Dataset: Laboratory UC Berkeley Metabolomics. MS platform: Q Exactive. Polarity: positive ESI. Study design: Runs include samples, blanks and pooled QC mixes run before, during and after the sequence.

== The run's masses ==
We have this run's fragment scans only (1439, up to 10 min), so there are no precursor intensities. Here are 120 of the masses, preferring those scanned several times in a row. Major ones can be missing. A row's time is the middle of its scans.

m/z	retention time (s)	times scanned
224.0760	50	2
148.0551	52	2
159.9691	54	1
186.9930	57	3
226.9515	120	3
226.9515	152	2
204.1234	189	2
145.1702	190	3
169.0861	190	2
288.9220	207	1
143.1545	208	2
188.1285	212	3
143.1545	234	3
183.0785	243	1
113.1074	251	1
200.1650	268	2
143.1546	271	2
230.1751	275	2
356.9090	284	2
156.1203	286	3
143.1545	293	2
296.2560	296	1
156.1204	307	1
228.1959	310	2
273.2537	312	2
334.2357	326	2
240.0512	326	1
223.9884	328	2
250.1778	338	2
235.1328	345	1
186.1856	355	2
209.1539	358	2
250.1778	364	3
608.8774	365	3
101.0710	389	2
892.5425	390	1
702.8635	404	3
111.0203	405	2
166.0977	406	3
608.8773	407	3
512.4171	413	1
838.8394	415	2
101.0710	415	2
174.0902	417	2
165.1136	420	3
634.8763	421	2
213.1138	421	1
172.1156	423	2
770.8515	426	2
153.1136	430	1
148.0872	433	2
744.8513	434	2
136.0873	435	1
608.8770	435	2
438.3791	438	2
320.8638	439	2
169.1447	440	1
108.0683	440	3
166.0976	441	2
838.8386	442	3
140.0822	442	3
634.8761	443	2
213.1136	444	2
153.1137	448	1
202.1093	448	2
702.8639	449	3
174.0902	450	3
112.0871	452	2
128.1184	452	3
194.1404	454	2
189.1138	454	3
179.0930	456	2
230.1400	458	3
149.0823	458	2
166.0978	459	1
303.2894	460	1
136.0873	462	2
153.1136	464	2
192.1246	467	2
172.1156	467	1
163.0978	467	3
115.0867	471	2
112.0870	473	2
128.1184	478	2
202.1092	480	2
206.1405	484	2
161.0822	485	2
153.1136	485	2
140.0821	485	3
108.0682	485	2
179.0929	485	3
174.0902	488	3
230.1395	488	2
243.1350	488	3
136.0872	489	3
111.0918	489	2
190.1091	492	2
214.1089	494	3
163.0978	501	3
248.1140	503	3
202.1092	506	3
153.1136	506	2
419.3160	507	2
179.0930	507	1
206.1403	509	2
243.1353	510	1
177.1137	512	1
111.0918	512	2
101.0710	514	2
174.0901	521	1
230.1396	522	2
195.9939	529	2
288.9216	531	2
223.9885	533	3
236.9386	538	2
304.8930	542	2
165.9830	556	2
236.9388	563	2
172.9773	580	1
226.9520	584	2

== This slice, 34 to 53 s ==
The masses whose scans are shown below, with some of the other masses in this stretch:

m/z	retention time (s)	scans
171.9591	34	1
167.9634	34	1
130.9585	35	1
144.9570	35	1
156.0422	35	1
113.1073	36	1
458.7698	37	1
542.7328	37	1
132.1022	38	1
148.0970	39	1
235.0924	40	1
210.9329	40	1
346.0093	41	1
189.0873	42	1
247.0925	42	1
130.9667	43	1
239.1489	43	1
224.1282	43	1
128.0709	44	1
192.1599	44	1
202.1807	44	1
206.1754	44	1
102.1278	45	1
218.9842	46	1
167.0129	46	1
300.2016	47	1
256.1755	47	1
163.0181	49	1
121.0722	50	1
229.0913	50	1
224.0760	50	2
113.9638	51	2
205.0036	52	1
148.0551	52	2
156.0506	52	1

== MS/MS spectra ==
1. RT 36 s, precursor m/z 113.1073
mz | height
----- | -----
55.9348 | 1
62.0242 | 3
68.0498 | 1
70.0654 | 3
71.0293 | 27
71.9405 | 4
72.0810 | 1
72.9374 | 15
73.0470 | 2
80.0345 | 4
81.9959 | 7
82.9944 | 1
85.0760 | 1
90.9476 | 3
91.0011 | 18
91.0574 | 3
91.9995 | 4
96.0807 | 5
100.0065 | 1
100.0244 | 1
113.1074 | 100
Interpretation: Likely formula C6H12N2 ([M+H]+, ion C6H13N2+).

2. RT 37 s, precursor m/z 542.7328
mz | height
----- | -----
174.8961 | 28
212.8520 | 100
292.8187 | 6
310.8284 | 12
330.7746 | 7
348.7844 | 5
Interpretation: Reads as inorganic or metal-containing ion.

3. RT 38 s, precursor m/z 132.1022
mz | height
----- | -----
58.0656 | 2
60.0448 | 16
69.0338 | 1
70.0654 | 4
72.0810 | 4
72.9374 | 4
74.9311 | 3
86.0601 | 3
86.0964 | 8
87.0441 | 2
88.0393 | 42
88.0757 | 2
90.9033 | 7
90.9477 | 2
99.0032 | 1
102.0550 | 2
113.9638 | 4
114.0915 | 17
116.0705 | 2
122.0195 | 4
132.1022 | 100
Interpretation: Likely formula C6H13NO2 ([M+H]+, ion C6H14NO2+).
Peak formulas, by exact mass: 58.0656 = C3H8N+ loss of C3H6O2; 60.0448 = C2H6NO+ loss of C4H8O; 70.0654 = C4H8N+ loss of C2H6O2; 72.0810 = C4H10N+ loss of C2H4O2; 86.0601 = C4H8NO+ loss of C2H6O; 86.0964 = C5H12N+ loss of CH2O2; 87.0441 = C4H7O2+ loss of C2H7N; 88.0393 = C3H6NO2+ loss of C3H8; 88.0757 = C4H10NO+ loss of C2H4O; 102.0550 = C4H8NO2+ loss of C2H6; 114.0915 = C6H12NO+ loss of H2O; 132.1022 = C6H14NO2+ (precursor)

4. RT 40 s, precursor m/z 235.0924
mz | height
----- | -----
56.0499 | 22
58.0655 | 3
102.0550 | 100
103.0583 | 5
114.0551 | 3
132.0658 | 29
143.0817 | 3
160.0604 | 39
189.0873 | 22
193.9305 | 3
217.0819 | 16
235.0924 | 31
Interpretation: Likely Ethylenediaminetriacetic acid, O=C(O)CNCCN(CC(=O)O)CC(=O)O (C8H14N2O6, [M+H]+). Class: Carboxylic acids and derivatives.
Chance of each structure for C8H14N2O6 [M+H]+: Ethylenediaminetriacetic acid, O=C(O)CNCCN(CC(=O)O)CC(=O)O (71%); other (29%)
Peak formulas, by exact mass: 56.0499 = C3H6N+; 102.0550 = C4H8NO2+; 132.0658 = C5H10NO3+; 160.0604 = C6H10NO4+ loss of C2H5NO2; 189.0873 = C7H13N2O4+ loss of CH2O2; 217.0819 = C8H13N2O5+ loss of H2O; 235.0924 = C8H15N2O6+ (precursor)

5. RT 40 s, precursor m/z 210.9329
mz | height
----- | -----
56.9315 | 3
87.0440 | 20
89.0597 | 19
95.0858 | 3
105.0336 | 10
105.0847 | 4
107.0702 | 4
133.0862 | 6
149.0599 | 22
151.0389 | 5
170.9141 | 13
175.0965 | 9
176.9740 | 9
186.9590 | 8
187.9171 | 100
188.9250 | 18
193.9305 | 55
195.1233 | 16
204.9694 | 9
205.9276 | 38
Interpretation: Reads as inorganic or metal-containing ion. This scan alone may not settle the call.

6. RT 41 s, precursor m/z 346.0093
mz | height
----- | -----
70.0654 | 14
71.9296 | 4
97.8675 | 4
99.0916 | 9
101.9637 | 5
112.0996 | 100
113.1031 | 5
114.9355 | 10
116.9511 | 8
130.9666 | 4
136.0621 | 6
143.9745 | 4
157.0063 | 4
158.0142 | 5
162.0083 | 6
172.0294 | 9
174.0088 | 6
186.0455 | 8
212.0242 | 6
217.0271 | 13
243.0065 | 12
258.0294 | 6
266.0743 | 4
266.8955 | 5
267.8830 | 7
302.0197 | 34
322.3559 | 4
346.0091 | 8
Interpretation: Losses from the precursor: CO2 to 302.0197. By mass alone: 99.0916 C5H11N2+, 70.0654 C4H8N+.

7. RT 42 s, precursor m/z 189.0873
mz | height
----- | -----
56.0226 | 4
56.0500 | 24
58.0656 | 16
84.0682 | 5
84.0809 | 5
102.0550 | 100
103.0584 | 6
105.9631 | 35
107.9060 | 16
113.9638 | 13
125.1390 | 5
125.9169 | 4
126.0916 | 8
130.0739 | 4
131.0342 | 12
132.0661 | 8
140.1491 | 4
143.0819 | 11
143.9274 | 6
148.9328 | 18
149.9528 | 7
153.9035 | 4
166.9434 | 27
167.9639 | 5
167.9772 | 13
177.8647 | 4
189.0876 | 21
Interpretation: Best ion formula, uncertain: C7H13N2O4+. May be an in-source fragment.
Peak formulas, by exact mass: 56.0500 = C3H6N+; 58.0656 = C3H8N+; 84.0809 = C5H10N+; 102.0550 = C4H8NO2+ loss of C3H5NO2; 131.0342 = C5H7O4+ loss of C2H6N2; 132.0661 = C5H10NO3+ loss of C2H3NO; 143.0819 = C6H11N2O2+ loss of CH2O2; 189.0876 = C7H13N2O4+ (precursor)

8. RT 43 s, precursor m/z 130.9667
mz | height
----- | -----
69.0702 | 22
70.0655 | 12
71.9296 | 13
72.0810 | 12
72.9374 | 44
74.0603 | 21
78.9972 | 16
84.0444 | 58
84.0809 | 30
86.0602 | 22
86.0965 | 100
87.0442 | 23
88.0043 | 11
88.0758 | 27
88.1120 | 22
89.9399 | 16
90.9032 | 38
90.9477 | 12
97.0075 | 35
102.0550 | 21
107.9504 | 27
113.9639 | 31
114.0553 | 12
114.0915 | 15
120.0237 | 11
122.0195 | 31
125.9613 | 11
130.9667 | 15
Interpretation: Reads as iron adduct ion (FeC2H5NO2+). This scan alone may not settle the call.

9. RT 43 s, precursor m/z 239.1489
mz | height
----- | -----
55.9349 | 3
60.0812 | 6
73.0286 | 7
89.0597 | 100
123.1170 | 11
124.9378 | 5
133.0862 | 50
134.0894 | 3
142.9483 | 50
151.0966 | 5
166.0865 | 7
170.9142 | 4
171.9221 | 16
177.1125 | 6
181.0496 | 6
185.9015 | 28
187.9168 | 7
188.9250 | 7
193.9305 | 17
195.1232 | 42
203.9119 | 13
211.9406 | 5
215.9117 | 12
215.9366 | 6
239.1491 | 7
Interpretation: Likely pentaethylene glycol, OCCOCCOCCOCCOCCO (C10H22O6, [M+H]+). Class: Organooxygen compounds.
Chance of each structure for C10H22O6 [M+H]+: pentaethylene glycol, OCCOCCOCCOCCOCCO (75%); other (25%)
Peak formulas, by exact mass: 73.0286 = C3H5O2+; 89.0597 = C4H9O2+; 123.1170 = C9H15+; 133.0862 = C6H13O3+; 151.0966 = C6H15O4+ loss of C4H8O2; 177.1125 = C8H17O4+ loss of C2H6O2; 195.1232 = C8H19O5+ loss of C2H4O; 239.1491 = C10H23O6+ (precursor)

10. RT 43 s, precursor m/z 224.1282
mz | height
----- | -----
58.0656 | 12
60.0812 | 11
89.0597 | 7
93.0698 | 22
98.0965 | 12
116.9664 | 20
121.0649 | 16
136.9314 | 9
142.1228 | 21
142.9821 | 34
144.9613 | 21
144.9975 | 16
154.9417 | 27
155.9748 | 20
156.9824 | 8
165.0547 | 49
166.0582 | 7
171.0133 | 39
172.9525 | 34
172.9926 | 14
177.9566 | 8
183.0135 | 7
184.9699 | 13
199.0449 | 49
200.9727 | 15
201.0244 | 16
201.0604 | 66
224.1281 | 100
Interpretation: Best ion formula, uncertain: C12H18NO3+. This scan alone may not settle the call. Some main peaks are unassigned, so the spectrum may be mixed.

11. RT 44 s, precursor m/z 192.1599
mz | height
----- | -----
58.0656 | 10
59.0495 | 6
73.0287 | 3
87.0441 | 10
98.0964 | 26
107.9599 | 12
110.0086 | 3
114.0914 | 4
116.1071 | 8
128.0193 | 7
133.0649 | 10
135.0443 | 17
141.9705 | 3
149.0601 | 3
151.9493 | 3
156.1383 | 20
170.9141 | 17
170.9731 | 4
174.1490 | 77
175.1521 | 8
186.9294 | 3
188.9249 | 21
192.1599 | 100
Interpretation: Tentatively Triisopropanolamine, CC(O)CN(CC(C)O)CC(C)O (C9H21NO3, [M+H]+).
Chance of each structure for C9H21NO3 [M+H]+: Triisopropanolamine, CC(O)CN(CC(C)O)CC(C)O (61%); other (39%)
Peak formulas, by exact mass: 58.0656 = C3H8N+; 59.0495 = C3H7O+; 73.0287 = C3H5O2+; 87.0441 = C4H7O2+; 98.0964 = C6H12N+; 114.0914 = C6H12NO+; 116.1071 = C6H14NO+ loss of C3H8O2; 156.1383 = C9H18NO+ loss of 2 H2O; 174.1490 = C9H20NO2+ loss of H2O; 192.1599 = C9H22NO3+ (precursor)

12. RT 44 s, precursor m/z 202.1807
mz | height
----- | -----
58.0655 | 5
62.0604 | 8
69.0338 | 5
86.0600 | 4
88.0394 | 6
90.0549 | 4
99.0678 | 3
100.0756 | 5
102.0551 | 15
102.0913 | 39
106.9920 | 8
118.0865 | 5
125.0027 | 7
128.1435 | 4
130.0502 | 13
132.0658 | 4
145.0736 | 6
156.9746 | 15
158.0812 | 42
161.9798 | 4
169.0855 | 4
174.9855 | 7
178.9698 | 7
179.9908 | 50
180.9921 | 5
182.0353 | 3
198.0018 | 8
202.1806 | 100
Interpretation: Best ion formula, uncertain: C11H24NO2+. This scan alone may not settle the call.

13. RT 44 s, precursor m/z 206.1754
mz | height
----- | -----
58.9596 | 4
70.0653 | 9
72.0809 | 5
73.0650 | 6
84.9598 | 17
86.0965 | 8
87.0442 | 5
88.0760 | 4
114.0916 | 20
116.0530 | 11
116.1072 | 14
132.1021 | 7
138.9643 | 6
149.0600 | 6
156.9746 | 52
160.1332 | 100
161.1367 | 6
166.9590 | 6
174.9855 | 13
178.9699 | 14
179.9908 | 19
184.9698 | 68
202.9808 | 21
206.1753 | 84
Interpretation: Best ion formula, uncertain: C10H24NO3+. Some main peaks are unassigned, so the spectrum may be mixed.

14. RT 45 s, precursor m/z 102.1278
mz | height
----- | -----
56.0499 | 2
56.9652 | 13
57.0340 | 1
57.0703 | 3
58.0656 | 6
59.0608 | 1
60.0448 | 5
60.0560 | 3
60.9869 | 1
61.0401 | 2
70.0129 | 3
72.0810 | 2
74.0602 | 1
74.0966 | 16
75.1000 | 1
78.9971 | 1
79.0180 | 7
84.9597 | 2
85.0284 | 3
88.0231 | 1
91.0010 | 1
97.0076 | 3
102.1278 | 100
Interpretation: Tentatively Triethylamine, CCN(CC)CC (C6H15N, [M+H]+).

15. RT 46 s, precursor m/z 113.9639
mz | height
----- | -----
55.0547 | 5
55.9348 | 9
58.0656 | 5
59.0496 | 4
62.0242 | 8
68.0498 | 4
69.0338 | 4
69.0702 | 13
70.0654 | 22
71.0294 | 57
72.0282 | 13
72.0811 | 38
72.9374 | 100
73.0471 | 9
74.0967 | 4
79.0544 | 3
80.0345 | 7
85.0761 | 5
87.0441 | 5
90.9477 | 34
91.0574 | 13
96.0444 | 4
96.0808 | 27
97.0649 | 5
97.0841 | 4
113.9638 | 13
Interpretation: Reads as iron adduct ion (FeC2H4NO+). This scan alone may not settle the call.

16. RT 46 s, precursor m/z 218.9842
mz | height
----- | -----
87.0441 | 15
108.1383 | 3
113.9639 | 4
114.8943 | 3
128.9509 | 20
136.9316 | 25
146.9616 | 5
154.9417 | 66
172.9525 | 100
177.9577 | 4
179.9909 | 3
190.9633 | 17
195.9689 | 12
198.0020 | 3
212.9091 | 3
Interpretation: Reads as inorganic or metal-containing ion.

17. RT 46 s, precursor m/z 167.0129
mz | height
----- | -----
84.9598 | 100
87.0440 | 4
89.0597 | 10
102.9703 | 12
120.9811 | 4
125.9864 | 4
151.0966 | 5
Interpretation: Reads as inorganic or metal-containing ion.

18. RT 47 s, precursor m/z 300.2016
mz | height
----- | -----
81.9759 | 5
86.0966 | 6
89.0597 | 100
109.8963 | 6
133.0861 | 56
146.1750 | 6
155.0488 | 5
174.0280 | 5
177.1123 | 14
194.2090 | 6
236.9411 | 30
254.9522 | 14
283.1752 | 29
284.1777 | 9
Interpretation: Likely Hexaethylene glycol, OCCOCCOCCOCCOCCOCCO (C12H26O7, [M+NH4]+). Class: Organooxygen compounds. This scan alone may not settle the call.
Chance of each structure for C12H26O7 [M+NH4]+: Hexaethylene glycol, OCCOCCOCCOCCOCCOCCO (90%); other (10%)
Peak formulas, by exact mass: 89.0597 = C4H9O2+; 133.0861 = C6H13O3+; 283.1752 = C12H27O7+ loss of NH3

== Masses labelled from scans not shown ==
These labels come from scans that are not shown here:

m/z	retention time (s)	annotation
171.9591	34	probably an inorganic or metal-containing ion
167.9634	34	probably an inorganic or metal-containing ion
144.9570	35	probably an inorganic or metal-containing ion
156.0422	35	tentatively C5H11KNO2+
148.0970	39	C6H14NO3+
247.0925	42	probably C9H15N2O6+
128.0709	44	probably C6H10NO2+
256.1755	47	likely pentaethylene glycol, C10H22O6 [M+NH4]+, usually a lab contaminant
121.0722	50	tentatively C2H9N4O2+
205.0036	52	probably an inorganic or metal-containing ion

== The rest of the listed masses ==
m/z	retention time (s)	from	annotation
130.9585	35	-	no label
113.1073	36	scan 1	probably C6H12N2 [M+H]+
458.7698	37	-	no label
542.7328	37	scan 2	probably an inorganic or metal-containing ion
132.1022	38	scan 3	probably C6H13NO2 [M+H]+
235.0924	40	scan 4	likely Ethylenediaminetriacetic acid, C8H14N2O6 [M+H]+
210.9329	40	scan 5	probably an inorganic or metal-containing ion
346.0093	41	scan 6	no label
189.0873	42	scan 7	tentatively C7H13N2O4+
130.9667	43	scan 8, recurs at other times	probably an iron adduct ion (perhaps background, or a peak's tail)
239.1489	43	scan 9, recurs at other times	likely pentaethylene glycol, C10H22O6 [M+H]+, usually a lab contaminant (perhaps background, or a peak's tail)
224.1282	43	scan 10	tentatively C12H18NO3+ (the spectrum may be mixed)
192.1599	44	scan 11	tentatively Triisopropanolamine, C9H21NO3 [M+H]+, usually a lab contaminant
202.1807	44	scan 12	tentatively C11H24NO2+
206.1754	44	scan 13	tentatively C10H24NO3+ (the spectrum may be mixed)
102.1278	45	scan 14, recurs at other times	tentatively Triethylamine, C6H15N [M+H]+, usually a lab contaminant (perhaps background, or a peak's tail)
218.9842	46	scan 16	probably an inorganic or metal-containing ion
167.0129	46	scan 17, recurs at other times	probably an inorganic or metal-containing ion (perhaps background, or a peak's tail)
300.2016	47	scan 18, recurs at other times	likely Hexaethylene glycol, C12H26O7 [M+NH4]+, usually a lab contaminant (perhaps background, or a peak's tail)
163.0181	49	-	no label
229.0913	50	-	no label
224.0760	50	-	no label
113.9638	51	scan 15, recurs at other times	probably an iron adduct ion (perhaps background, or a peak's tail)
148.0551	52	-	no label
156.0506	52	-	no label